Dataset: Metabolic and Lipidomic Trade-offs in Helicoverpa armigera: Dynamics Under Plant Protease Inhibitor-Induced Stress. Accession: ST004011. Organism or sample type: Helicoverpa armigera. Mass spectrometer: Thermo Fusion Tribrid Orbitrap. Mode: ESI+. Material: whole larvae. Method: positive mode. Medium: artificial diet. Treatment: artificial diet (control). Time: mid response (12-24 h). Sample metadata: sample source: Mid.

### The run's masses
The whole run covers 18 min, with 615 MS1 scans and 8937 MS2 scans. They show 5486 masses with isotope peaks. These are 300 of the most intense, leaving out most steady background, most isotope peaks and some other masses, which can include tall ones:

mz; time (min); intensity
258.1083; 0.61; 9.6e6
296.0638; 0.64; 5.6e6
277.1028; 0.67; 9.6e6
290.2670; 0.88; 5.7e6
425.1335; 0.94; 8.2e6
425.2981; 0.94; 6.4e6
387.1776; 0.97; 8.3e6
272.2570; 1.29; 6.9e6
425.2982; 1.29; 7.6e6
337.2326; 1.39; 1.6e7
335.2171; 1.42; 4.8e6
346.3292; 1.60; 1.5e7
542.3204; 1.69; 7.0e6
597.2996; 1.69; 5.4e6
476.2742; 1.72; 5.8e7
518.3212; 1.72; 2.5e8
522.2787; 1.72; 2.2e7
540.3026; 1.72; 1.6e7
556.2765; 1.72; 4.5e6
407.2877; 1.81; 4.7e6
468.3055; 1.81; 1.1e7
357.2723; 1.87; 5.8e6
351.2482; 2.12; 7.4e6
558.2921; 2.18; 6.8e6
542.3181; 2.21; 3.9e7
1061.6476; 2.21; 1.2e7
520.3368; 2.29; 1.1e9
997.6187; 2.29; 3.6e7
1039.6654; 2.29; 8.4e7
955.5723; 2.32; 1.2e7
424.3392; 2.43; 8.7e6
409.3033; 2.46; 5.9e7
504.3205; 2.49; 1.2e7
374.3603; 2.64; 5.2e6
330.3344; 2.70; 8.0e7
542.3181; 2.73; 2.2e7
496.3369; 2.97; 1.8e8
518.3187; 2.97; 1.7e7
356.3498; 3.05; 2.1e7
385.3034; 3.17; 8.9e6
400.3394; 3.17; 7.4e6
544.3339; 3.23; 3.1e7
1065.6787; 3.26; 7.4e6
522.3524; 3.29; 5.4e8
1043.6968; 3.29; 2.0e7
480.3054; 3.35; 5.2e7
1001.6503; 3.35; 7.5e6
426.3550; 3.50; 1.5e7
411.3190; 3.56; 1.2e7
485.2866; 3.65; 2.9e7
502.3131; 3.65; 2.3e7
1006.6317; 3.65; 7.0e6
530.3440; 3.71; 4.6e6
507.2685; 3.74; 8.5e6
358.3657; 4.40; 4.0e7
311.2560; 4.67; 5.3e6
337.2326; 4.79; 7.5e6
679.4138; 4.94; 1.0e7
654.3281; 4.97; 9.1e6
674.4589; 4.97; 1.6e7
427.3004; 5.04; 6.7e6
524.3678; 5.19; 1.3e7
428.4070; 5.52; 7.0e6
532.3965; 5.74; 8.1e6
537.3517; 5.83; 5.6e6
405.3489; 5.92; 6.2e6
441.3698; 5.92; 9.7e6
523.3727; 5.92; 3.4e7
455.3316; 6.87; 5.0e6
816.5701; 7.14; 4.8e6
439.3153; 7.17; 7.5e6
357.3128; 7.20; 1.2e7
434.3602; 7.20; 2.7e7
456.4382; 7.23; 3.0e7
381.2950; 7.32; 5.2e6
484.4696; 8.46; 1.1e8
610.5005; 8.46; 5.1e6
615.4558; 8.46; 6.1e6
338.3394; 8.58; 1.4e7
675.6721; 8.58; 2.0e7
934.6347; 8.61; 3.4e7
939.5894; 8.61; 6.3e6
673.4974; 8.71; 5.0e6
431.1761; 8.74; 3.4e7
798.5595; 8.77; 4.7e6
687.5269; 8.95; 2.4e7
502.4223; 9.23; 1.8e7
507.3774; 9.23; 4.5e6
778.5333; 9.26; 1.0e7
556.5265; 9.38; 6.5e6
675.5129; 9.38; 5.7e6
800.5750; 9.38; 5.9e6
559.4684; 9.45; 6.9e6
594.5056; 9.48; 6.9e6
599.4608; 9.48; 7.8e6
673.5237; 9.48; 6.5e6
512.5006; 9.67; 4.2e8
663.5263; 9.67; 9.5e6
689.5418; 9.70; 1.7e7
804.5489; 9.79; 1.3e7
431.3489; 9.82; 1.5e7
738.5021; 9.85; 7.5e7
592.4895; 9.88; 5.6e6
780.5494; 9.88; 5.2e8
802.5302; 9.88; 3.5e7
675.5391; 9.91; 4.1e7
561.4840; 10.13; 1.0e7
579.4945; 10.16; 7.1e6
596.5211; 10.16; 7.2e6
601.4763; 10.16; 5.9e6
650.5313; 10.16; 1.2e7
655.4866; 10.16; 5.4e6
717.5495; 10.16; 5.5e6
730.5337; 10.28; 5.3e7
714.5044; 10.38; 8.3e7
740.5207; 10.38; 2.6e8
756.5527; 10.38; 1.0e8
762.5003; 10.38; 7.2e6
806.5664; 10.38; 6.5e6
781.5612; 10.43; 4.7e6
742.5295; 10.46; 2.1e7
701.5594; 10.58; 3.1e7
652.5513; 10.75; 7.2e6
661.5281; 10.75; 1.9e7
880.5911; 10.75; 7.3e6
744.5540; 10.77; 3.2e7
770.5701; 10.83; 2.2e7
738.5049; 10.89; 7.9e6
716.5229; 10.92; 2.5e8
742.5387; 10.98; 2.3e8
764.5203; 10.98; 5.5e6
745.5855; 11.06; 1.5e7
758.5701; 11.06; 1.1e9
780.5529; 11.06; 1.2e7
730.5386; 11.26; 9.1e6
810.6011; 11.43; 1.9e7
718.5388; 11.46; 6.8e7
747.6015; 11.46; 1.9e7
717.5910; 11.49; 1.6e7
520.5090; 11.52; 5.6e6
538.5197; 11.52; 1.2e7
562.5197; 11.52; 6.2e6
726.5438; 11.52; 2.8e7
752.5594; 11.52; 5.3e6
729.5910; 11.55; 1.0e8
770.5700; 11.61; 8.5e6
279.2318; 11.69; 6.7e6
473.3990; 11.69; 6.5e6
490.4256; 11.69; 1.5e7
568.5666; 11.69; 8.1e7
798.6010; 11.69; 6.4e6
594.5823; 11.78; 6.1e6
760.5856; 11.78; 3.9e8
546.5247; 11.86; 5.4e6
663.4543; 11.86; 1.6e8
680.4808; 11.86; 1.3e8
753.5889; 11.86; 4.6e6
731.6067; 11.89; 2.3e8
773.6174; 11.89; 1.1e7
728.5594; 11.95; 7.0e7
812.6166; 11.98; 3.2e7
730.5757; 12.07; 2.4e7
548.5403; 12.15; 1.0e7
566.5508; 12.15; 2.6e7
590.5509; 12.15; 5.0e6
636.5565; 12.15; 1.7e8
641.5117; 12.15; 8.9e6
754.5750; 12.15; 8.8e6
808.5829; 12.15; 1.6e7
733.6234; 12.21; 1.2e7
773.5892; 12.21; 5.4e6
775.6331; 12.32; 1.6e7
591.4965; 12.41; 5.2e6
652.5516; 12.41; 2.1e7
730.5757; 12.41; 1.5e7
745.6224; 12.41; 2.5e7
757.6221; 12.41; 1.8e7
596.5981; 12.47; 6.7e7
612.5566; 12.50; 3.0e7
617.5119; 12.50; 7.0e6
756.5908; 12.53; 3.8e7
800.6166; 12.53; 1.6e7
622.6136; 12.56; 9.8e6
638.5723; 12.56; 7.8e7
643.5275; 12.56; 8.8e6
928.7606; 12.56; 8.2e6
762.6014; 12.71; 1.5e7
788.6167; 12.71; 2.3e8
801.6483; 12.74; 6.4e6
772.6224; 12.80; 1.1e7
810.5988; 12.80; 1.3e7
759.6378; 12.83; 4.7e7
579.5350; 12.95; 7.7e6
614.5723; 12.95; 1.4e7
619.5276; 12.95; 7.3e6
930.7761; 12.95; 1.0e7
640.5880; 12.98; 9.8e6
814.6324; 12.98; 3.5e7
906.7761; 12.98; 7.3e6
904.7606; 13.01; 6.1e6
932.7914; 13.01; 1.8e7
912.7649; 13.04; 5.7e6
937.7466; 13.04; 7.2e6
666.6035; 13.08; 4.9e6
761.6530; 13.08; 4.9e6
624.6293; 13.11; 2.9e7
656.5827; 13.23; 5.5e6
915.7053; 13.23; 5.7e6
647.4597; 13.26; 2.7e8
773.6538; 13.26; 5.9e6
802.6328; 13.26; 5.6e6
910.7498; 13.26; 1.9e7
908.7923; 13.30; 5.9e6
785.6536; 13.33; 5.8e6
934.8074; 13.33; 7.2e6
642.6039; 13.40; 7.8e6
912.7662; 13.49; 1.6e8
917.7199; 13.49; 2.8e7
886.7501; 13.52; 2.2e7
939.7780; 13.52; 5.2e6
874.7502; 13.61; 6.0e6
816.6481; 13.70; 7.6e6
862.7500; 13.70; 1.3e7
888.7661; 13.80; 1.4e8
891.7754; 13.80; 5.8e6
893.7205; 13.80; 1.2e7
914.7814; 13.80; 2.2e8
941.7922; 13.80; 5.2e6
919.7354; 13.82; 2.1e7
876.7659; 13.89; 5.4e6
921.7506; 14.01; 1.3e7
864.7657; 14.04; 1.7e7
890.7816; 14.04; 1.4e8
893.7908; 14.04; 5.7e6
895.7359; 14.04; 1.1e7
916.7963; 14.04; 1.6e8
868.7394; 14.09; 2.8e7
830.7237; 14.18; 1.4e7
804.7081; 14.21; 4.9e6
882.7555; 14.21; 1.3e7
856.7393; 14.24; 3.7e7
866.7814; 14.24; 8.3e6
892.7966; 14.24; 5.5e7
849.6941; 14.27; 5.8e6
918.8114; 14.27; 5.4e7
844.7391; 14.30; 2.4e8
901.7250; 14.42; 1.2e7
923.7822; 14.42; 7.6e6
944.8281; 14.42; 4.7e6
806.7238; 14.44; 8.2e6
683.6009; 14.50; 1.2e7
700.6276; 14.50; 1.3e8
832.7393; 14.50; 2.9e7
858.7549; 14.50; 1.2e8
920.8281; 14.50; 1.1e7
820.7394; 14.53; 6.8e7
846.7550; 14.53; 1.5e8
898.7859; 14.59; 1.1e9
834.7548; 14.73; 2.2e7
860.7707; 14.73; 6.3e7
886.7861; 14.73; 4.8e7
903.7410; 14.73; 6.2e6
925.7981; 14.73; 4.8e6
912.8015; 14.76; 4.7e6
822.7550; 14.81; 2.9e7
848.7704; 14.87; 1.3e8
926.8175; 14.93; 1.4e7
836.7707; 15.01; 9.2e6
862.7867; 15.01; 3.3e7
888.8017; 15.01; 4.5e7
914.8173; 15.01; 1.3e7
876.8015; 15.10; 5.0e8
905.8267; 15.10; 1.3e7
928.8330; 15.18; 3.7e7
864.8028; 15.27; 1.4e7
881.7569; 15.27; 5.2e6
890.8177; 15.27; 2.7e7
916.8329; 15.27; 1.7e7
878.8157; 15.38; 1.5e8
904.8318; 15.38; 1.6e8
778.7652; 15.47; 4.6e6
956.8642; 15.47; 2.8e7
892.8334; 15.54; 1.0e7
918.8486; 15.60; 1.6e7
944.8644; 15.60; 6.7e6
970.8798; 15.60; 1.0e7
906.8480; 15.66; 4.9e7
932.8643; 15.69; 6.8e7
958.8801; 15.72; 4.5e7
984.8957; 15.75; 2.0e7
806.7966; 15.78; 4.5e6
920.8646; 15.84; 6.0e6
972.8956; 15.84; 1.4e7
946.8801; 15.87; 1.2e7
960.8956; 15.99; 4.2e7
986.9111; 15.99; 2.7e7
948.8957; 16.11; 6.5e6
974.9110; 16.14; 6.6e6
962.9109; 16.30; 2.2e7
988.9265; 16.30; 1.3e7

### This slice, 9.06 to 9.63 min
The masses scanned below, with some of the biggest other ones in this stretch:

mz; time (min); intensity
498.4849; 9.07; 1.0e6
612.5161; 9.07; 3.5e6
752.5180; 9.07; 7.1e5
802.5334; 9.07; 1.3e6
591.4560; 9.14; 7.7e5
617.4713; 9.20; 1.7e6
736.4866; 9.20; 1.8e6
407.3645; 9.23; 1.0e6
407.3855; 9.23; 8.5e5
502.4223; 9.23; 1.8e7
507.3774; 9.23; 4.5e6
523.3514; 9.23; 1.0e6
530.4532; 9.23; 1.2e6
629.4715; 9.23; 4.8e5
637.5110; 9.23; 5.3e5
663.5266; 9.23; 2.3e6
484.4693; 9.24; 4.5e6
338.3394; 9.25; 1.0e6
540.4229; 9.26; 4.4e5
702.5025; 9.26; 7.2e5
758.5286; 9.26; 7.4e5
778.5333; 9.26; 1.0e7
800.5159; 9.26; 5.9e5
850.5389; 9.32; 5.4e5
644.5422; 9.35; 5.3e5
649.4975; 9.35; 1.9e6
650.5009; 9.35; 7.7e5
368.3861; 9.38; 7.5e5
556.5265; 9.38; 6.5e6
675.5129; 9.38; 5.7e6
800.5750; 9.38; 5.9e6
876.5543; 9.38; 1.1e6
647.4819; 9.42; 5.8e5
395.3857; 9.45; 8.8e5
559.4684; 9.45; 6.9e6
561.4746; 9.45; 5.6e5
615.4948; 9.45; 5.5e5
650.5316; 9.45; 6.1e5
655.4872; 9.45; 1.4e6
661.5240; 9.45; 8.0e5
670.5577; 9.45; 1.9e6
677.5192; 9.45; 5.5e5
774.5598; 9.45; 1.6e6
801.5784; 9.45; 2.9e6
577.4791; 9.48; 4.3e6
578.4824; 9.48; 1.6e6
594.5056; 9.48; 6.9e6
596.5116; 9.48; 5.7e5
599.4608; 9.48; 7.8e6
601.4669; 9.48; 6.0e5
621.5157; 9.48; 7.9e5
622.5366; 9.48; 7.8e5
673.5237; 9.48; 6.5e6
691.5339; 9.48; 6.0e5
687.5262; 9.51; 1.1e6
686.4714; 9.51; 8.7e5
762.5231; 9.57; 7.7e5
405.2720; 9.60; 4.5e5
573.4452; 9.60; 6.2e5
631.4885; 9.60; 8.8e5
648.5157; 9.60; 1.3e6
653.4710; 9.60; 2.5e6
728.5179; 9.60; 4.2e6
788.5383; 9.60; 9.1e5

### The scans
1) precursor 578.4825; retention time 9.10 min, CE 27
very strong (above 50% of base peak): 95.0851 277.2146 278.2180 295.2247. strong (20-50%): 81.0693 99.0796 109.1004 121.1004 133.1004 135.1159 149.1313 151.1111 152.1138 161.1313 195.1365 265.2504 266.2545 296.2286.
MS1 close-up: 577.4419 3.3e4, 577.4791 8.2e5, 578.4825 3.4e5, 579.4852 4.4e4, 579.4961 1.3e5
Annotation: Low-mass fragments fit 161.1313 C12H17+, 149.1313 C11H17+, 135.1159 C10H15+, 133.1004 C10H13+, 121.1004 C9H13+, 109.1004 C8H13+, 95.0851 C7H11+, 81.0693 C6H9+. No confident formula. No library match.

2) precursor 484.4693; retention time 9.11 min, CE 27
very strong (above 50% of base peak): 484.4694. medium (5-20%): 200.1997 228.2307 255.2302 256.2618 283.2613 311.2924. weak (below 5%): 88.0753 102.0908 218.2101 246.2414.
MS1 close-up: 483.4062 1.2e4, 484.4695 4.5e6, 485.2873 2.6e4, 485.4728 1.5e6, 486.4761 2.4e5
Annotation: Ranked ion formulas (unconfirmed): C30H62NO3+, score 0.64. The first would be C30H61NO3 as [M+H]+. Assuming C30H62NO3+: assigned ions: 311.2924 C20H39O2+, 283.2613 C18H35O2+, 256.2618 C16H34NO+, 255.2302 C16H31O2+, 228.2307 C14H30NO+, 218.2101 C12H28NO2+, 200.1997 C12H26NO+. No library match.

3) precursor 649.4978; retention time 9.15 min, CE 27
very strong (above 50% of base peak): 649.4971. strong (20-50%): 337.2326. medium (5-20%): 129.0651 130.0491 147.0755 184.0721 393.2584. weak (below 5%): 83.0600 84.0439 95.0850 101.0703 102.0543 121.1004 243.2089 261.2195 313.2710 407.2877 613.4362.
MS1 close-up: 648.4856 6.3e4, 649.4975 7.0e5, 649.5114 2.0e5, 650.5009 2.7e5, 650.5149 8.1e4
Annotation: Low-mass fragments fit 130.0491 C5H8NO3+, 84.0439 C4H6NO+, 83.0600 C4H7N2+. No confident formula. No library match.

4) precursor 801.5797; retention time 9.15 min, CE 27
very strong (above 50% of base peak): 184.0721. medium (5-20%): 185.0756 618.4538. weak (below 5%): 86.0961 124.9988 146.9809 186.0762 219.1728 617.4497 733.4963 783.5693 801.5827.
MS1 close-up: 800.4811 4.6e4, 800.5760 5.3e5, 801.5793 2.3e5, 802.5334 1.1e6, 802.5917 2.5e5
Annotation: Likely the lipid PC 36:3;O (C44H82NO9P, [M+H]+). What was isolated is the M+1 isotope of that ion.

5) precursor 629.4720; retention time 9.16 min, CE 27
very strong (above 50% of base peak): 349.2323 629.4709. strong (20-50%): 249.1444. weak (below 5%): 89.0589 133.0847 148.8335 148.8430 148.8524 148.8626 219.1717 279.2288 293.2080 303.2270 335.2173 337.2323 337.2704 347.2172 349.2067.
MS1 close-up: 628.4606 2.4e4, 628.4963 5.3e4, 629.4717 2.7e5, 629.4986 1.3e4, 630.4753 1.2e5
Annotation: Ion formula probably C37H66NaO6+. This ion alone may not settle the call.
Peaks: 249.1444 C13H22NaO3+ | 303.2270 C18H32NaO2+ | 349.2323 C19H34NaO4+ | 629.4709 C37H66NaO6+ precursor

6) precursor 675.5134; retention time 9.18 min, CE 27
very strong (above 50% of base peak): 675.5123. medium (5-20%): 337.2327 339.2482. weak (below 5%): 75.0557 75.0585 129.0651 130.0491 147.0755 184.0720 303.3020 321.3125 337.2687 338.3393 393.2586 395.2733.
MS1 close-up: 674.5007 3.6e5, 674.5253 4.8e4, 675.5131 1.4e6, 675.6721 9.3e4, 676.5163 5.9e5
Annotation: Ion formula probably C39H72NaO7+.
Peaks: 337.2327 C18H34NaO4+ | 337.2687 C19H38NaO3+ | 339.2482 C18H36NaO4+ | 395.2733 C21H40NaO5+ | 675.5123 C39H72NaO7+ precursor

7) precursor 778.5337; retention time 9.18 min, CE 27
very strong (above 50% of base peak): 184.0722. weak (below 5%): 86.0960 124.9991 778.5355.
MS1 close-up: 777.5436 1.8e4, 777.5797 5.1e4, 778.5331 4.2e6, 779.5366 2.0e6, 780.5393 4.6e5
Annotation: Ion C44H77NO8P+, likely [M+H]+ of C44H76NO8P; structure open. Class: Glycerophospholipids.
Peaks: 184.0722 C5H15NO4P+ | 778.5355 C44H77NO8P+ precursor

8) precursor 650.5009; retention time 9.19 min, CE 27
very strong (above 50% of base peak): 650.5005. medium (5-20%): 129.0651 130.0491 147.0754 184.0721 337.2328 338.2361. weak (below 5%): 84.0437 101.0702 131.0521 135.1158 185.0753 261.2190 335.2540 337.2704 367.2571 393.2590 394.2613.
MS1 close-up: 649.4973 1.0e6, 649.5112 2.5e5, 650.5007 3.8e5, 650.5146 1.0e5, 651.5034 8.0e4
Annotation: Low-mass fragments fit 135.1158 C10H15+, 130.0491 C5H8NO3+, 101.0702 C4H9N2O+, 84.0437 C4H6NO+. No confident formula. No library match.

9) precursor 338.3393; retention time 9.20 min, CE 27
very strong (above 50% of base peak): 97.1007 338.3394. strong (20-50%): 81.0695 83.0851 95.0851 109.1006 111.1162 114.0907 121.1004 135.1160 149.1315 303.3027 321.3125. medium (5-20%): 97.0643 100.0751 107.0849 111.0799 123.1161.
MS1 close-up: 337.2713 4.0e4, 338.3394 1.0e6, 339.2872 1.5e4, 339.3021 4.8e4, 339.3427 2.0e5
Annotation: Ion formula C22H44NO+; adduct and structure open. Class: Fatty Acyls.
Peaks: 81.0695 C6H9+ | 83.0851 C6H11+ | 95.0851 C7H11+ | 97.0643 C6H9O+ | 97.1007 C7H13+ | 100.0751 C5H10NO+ | 107.0849 C8H11+ | 109.1006 C8H13+ | 111.0799 C7H11O+ | 111.1162 C8H15+ | 114.0907 C6H12NO+ | 121.1004 C9H13+ | 123.1161 C9H15+ | 135.1160 C10H15+ | 149.1315 C11H17+ | 303.3027 C22H39+ (loss of H2O + NH3) | 321.3125 C22H41O+ (loss of NH3) | 338.3394 C22H44NO+ precursor

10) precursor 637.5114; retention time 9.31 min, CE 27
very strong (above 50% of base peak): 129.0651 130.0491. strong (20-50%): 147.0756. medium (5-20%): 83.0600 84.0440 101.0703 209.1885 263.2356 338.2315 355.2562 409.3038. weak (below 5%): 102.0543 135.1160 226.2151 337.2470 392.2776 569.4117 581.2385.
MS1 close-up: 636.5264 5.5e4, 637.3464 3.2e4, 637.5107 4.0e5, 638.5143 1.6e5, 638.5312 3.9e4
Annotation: Ion C37H69N2O6+, likely [M+H]+ of C37H68N2O6; structure open. Class: Carboxylic acids and derivatives.
Chance of each structure for C37H68N2O6 [M+H]+: CCCCCCCCC=CCCCCCCCC(=O)OC(CCCCCC)CCCCCCC(=O)NC(CCC(N)=O)C(=O)O (in silico) 0.05 | CCCCCCCCC=CCCCCCCCC(=O)OC(CCCCCCCCCCC)CC(=O)NC(CCC(N)=O)C(=O)O (in silico) 0.04 | CCCCCCC=CCCCCCCCC(=O)OC(CCCCCC)CCCCCCCCC(=O)NC(CCC(N)=O)C(=O)O (in silico) 0.03 | CCCCC=CCCCCCCCC(=O)OC(CCCCCCCCC)CCCCCCCC(=O)NC(CCC(N)=O)C(=O)O (in silico) 0.03 | other 0.85
Peaks: 83.0600 C4H7N2+ | 84.0440 C4H6NO+ | 101.0703 C4H9N2O+ | 129.0651 C5H9N2O2+ | 130.0491 C5H8NO3+ | 147.0756 C5H11N2O3+ | 209.1885 C14H25O+ | 226.2151 C14H28NO+ | 263.2356 C18H31O+ | 337.2470 C19H33N2O3+ | 338.2315 C19H32NO4+ | 355.2562 C19H35N2O4+ | 409.3038 C23H41N2O4+

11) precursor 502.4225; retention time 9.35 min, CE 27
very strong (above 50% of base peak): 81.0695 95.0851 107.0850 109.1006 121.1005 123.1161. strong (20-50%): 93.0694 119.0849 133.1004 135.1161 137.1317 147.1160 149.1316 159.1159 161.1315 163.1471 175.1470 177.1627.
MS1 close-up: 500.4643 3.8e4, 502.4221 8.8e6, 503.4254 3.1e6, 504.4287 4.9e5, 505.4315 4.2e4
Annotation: Ion C32H56NO3+, likely [M+NH4]+ of C32H52O3; structure open.
Peaks: 81.0695 C6H9+ | 93.0694 C7H9+ | 95.0851 C7H11+ | 107.0850 C8H11+ | 109.1006 C8H13+ | 119.0849 C9H11+ | 121.1005 C9H13+ | 123.1161 C9H15+ | 133.1004 C10H13+ | 135.1161 C10H15+ | 137.1317 C10H17+ | 147.1160 C11H15+ | 149.1316 C11H17+ | 159.1159 C12H15+ | 161.1315 C12H17+ | 163.1471 C12H19+ | 175.1470 C13H19+ | 177.1627 C13H21+

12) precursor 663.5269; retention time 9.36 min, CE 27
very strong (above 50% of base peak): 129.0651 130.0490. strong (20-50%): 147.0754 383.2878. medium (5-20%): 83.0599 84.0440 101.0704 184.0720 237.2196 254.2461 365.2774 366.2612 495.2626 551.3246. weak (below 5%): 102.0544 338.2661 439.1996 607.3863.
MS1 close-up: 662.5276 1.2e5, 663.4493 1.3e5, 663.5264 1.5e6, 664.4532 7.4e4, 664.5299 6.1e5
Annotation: Ion C39H71N2O6+, likely [M+H]+ of C39H70N2O6; structure open. Class: Carboxylic acids and derivatives.
Chance of each structure for C39H70N2O6 [M+H]+: CCCCCC=CCC=CCCCCCCCC(=O)OC(CCCCCCCC)CCCCCCC(=O)NC(CCC(N)=O)C(=O)O (in silico) 0.21 | other 0.79
Peaks: 83.0599 C4H7N2+ | 84.0440 C4H6NO+ | 101.0704 C4H9N2O+ | 102.0544 C4H8NO2+ | 129.0651 C5H9N2O2+ | 130.0490 C5H8NO3+ | 147.0754 C5H11N2O3+ | 237.2196 C16H29O+ | 254.2461 C16H32NO+ | 365.2774 C21H37N2O3+ | 366.2612 C21H36NO4+ | 383.2878 C21H39N2O4+

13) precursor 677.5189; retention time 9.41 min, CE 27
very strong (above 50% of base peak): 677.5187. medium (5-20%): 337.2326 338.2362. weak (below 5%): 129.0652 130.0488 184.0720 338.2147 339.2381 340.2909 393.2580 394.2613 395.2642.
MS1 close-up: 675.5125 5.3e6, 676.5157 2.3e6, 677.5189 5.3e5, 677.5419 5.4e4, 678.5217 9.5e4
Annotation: Low-mass fragments fit 130.0488 C5H8NO3+. No confident formula. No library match.

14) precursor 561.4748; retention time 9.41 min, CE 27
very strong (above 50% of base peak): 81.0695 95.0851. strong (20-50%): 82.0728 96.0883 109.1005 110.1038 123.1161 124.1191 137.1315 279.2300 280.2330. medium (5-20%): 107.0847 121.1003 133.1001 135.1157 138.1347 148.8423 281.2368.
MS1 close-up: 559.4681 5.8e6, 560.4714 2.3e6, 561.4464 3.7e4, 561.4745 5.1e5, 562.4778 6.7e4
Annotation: Low-mass fragments fit 137.1315 C10H17+, 135.1157 C10H15+, 133.1001 C10H13+, 123.1161 C9H15+, 121.1003 C9H13+, 109.1005 C8H13+, 107.0847 C8H11+, 95.0851 C7H11+, 81.0695 C6H9+. No confident formula. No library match.

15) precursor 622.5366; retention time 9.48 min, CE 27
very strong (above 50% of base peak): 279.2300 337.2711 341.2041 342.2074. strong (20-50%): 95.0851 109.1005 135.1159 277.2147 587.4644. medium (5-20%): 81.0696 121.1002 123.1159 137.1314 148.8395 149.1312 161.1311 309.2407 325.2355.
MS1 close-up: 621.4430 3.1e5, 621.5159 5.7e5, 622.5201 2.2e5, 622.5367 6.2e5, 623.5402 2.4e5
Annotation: Low-mass fragments fit 149.1312 C11H17+, 137.1314 C10H17+, 135.1159 C10H15+, 123.1159 C9H15+, 121.1002 C9H13+, 109.1005 C8H13+, 95.0851 C7H11+, 81.0696 C6H9+. No confident formula. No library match.

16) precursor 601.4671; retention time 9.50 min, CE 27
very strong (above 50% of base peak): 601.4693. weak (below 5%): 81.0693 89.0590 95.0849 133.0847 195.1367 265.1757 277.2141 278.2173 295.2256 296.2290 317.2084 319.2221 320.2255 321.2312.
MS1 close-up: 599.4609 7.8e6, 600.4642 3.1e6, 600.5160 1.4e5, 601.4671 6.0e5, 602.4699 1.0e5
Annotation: Ion formula probably C30H66NO10+. What was isolated is the M+1 isotope of that ion.

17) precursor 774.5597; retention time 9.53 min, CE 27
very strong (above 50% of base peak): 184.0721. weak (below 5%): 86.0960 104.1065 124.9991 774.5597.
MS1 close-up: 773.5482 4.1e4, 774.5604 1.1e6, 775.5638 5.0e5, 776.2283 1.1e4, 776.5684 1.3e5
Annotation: Likely the lipid PC 34:2;O (C42H80NO9P, [M+H]+).
Peaks: 184.0721 C5H15NO4P+ | 774.5597 C42H81NO9P+ precursor

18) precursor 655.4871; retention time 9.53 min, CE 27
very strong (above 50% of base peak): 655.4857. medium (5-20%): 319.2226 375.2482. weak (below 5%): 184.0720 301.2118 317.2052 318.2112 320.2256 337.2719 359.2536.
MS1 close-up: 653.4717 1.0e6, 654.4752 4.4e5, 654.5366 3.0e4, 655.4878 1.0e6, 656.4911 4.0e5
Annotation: Ion formula probably C39H68NaO6+.
Peaks: 301.2118 C18H30NaO2+ | 317.2052 C18H30NaO3+ | 655.4857 C39H68NaO6+ precursor

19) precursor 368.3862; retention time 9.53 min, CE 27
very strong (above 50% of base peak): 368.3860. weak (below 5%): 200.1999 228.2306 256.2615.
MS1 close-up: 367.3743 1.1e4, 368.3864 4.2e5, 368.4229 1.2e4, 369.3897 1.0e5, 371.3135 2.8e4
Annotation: Ion C24H50NO+, likely [M+H]+ of C24H49NO; structure open. Class: Fatty Acyls.
Chance of each structure for C24H49NO [M+H]+: N-dodecyldodecanamide, CCCCCCCCCCCCNC(=O)CCCCCCCCCCC 0.27 | N-octylhexadecanamide, CCCCCCCCCCCCCCCC(=O)NCCCCCCCC 0.16 | N-decyltetradecanamide, CCCCCCCCCCCCCC(=O)NCCCCCCCCCC 0.10 | other 0.47
Peaks: 200.1999 C12H26NO+ | 228.2306 C14H30NO+ | 256.2615 C16H34NO+ | 368.3860 C24H50NO+ precursor

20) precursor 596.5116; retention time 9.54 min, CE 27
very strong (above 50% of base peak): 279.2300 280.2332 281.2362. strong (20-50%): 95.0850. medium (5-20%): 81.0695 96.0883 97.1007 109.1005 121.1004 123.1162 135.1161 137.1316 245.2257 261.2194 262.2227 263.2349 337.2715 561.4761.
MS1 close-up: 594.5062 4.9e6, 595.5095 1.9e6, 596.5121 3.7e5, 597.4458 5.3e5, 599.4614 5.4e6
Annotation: Low-mass fragments fit 137.1316 C10H17+, 135.1161 C10H15+, 123.1162 C9H15+, 121.1004 C9H13+, 109.1005 C8H13+, 97.1007 C7H13+, 95.0850 C7H11+, 81.0695 C6H9+. No confident formula. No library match.

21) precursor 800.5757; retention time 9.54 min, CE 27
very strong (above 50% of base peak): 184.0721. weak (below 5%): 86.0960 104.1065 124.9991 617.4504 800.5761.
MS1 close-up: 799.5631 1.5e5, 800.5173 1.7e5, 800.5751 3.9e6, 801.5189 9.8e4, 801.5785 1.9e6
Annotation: Ion formula probably C44H83NO9P+. Class: Glycerophospholipids.
Peaks: 184.0721 C5H15NO4P+ | 800.5761 C44H83NO9P+ precursor

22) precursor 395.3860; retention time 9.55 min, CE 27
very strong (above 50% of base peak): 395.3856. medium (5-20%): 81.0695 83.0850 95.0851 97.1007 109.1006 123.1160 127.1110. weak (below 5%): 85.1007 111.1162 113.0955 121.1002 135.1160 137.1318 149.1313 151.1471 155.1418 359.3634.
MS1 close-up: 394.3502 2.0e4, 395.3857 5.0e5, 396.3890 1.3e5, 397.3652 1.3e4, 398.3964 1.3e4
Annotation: Tentatively the lipid FA 26:1 (C26H50O2, [M+H]+).
Peaks: 81.0695 C6H9+ | 83.0850 C6H11+ | 85.1007 C6H13+ | 95.0851 C7H11+ | 97.1007 C7H13+ | 109.1006 C8H13+ | 111.1162 C8H15+ | 113.0955 C7H13O+ | 121.1002 C9H13+ | 123.1160 C9H15+ | 127.1110 C8H15O+ | 135.1160 C10H15+ | 137.1318 C10H17+ | 149.1313 C11H17+ | 151.1471 C11H19+ | 155.1418 C10H19O+ | 359.3634 C26H47+ (loss of 2 H2O) | 395.3856 C26H51O2+ precursor

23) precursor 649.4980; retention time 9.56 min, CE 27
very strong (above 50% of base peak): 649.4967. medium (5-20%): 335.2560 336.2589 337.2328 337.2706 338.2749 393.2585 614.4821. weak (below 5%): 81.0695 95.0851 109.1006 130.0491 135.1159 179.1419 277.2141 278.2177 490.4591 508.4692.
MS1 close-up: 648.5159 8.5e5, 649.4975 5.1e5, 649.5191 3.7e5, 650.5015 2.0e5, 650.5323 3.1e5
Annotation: Ion formula probably C37H70NaO7+.
Peaks: 81.0695 C6H9+ | 95.0851 C7H11+ | 109.1006 C8H13+ | 135.1159 C10H15+ | 179.1419 C12H19O+ | 393.2585 C21H38NaO5+ | 649.4967 C37H70NaO7+ precursor

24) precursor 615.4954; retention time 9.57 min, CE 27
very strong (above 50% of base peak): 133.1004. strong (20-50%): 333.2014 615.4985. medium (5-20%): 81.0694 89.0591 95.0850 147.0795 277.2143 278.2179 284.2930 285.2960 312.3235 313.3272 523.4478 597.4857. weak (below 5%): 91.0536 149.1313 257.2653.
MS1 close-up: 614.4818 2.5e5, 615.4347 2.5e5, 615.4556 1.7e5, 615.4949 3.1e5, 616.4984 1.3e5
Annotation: Ion formula probably C39H67O5+. The spectrum may be mixed.
Peaks: 81.0694 C6H9+ | 91.0536 C7H7+ | 95.0850 C7H11+ | 133.1004 C10H13+ | 147.0795 C10H11O+ | 149.1313 C11H17+ | 277.2143 C18H29O2+ | 523.4478 C36H59O2+ (loss of C3H8O3) | 597.4857 C39H65O4+ (loss of H2O) | 615.4985 C39H67O5+ precursor

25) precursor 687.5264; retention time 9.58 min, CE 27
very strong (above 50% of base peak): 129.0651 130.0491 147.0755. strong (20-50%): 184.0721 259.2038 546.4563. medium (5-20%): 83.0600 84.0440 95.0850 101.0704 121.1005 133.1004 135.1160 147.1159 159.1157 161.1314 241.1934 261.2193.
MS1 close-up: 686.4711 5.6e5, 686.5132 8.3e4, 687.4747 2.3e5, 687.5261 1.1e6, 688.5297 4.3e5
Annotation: [M+H]+ of C41H70N2O6; a weak lead is CCCCCC=CCC=CCCCCCCCC(=O)OC(C)CCCC=CCC=CCCCCCCCC(=O)NC(CCC(N)=O)C(=O)O or something close to it. Class: Carboxylic acids and derivatives. This scan alone may not settle the call.
Chance of each structure for C41H70N2O6 [M+H]+: CCCCCC=CCC=CCCCCCCCC(=O)OC(C)CCCC=CCC=CCCCCCCCC(=O)NC(CCC(N)=O)C(=O)O 0.34 | CCCCCC=CCC=CCCCCCCCC(=O)OC(C=CCC=CCCCCC)CCCCCCC(=O)NC(CCC(N)=O)C(=O)O (in silico) 0.03 | other 0.63
Peaks: 83.0600 C4H7N2+ | 84.0440 C4H6NO+ | 95.0850 C7H11+ | 101.0704 C4H9N2O+ | 121.1005 C9H13+ | 129.0651 C5H9N2O2+ | 130.0491 C5H8NO3+ | 133.1004 C10H13+ | 135.1160 C10H15+ | 147.0755 C5H11N2O3+ | 147.1159 C11H15+ | 159.1157 C12H15+ | 161.1314 C12H17+ | 241.1934 C18H25+ | 259.2038 C18H27O+ | 261.2193 C18H29O+

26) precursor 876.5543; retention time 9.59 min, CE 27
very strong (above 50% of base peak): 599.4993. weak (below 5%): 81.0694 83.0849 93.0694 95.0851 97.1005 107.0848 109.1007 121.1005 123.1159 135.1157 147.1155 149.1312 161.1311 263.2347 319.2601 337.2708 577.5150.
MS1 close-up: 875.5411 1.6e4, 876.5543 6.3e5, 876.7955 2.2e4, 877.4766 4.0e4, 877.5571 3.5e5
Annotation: Tentatively the lipid PI 36:4 (C45H79O13P, [M+NH4]+).
Peaks: 95.0851 C7H11+ | 263.2347 C18H31O+ | 599.4993 C39H67O4+

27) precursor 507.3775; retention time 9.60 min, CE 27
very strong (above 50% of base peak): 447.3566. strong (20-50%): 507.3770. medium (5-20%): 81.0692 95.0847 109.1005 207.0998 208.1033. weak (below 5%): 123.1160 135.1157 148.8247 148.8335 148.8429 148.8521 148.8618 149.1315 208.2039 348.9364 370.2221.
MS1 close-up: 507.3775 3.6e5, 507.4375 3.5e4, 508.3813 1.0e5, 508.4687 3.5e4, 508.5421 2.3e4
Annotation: This mass peaks at the same time as that of scan 11, and together they fit one molecule, C32H52O3, as [M+NH4]+ there and [M+Na]+ here. So this ion is probably C32H52NaO3+.
Peaks: 81.0692 C6H9+ | 95.0847 C7H11+ | 109.1005 C8H13+ | 123.1160 C9H15+ | 207.0998 C12H15O3+ | 447.3566 C30H48NaO+ (loss of C2H4O2) | 507.3770 C32H52NaO3+ precursor

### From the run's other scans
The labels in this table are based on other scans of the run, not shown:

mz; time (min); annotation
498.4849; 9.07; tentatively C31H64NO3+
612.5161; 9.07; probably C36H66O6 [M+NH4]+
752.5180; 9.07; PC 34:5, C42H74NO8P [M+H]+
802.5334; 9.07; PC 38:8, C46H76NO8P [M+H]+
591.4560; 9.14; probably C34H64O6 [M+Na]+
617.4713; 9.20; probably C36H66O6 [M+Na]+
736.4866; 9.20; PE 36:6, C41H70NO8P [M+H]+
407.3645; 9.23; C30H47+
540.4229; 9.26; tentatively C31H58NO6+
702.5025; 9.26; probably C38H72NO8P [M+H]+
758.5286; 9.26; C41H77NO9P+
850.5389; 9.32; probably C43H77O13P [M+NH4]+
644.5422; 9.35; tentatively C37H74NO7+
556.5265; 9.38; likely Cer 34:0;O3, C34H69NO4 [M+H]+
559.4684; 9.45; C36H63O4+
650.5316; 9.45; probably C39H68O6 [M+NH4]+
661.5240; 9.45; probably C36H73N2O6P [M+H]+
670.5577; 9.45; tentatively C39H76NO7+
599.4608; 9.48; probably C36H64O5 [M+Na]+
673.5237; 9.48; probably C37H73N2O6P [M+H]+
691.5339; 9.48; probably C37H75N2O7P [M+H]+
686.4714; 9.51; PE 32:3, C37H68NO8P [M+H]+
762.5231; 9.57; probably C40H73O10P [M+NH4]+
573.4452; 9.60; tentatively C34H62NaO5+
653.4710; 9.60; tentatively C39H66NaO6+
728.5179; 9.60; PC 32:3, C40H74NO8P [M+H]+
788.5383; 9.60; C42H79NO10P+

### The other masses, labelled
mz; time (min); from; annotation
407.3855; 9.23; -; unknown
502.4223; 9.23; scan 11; probably C32H52O3 [M+NH4]+
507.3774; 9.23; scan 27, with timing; probably [M+Na]+ of the molecule that gives 502.4223 (C32H52O3)
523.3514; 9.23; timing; probably [M+K]+ of the molecule that gives 502.4223 (C32H52O3)
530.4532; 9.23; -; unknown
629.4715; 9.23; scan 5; tentatively C37H66NaO6+
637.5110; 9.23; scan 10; probably C37H68N2O6 [M+H]+
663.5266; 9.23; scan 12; probably C39H70N2O6 [M+H]+
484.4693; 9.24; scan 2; unknown
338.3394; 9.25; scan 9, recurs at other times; C22H44NO+ (perhaps background, or a peak's tail)
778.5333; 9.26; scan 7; probably C44H76NO8P [M+H]+
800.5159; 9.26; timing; probably [M+Na]+ of the molecule that gives 778.5333 (C44H76NO8P)
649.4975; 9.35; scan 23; tentatively C37H70NaO7+
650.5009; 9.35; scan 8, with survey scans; probably an isotope peak of 649.4975
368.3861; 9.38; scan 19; probably C24H49NO [M+H]+
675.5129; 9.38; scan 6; tentatively C39H72NaO7+
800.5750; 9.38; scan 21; tentatively C44H83NO9P+
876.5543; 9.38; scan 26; tentatively PI 36:4, C45H79O13P [M+NH4]+
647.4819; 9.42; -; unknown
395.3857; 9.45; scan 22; tentatively FA 26:1, C26H50O2 [M+H]+
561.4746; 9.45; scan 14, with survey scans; probably an isotope peak of 559.4684
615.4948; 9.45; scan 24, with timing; probably [M+H-H2O]+ of the molecule that gives 650.5316 (C39H68O6)
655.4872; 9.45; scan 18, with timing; probably [M+Na]+ of the molecule that gives 650.5316 (C39H68O6)
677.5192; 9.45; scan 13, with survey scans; probably an isotope peak of 675.5129
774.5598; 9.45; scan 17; likely PC 34:2;O, C42H80NO9P [M+H]+
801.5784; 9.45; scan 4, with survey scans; probably an isotope peak of 800.5750
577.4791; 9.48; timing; probably [M+H]+ of the molecule that gives 599.4608 (C36H64O5)
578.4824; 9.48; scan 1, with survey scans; probably an isotope peak of 577.4791
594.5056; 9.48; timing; probably [M+NH4]+ of the molecule that gives 599.4608 (C36H64O5)
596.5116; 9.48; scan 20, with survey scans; probably an isotope peak of 594.5056
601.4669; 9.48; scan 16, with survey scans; probably an isotope peak of 599.4608
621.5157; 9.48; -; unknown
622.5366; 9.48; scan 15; unknown
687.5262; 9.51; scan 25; tentatively CCCCCC=CCC=CCCCCCCCC(=O)OC(C)CCCC=CCC=CCCCCCCCC(=O)NC(CCC(N)=O)C(=O)O or an isomer, C41H70N2O6 [M+H]+
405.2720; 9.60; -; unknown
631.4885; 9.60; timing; probably [M+H]+ of the molecule that gives 653.4710 (tentatively C39H66O6)
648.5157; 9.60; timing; probably [M+NH4]+ of the molecule that gives 653.4710 (tentatively C39H66O6)

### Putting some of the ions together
- At 9.23 min, 3 masses probably come from one molecule, C32H52O3: 502.4223 [M+NH4]+, 507.3774 [M+Na]+ and 523.3514 [M+K]+.
- At 9.26 min, 2 masses probably come from one molecule, C44H76NO8P: 778.5333 [M+H]+ and 800.5159 [M+Na]+.
- At 9.45 min, 3 masses probably come from one molecule, C39H68O6: 650.5316 [M+NH4]+, 655.4872 [M+Na]+ and 615.4948 [M+H-H2O]+.
- At 9.48 min, 3 masses probably come from one molecule, C36H64O5: 599.4608 [M+Na]+, 577.4791 [M+H]+ and 594.5056 [M+NH4]+.
- At 9.60 min, 3 masses probably come from one molecule, C39H66O6: 653.4710 [M+Na]+, 631.4885 [M+H]+ and 648.5157 [M+NH4]+.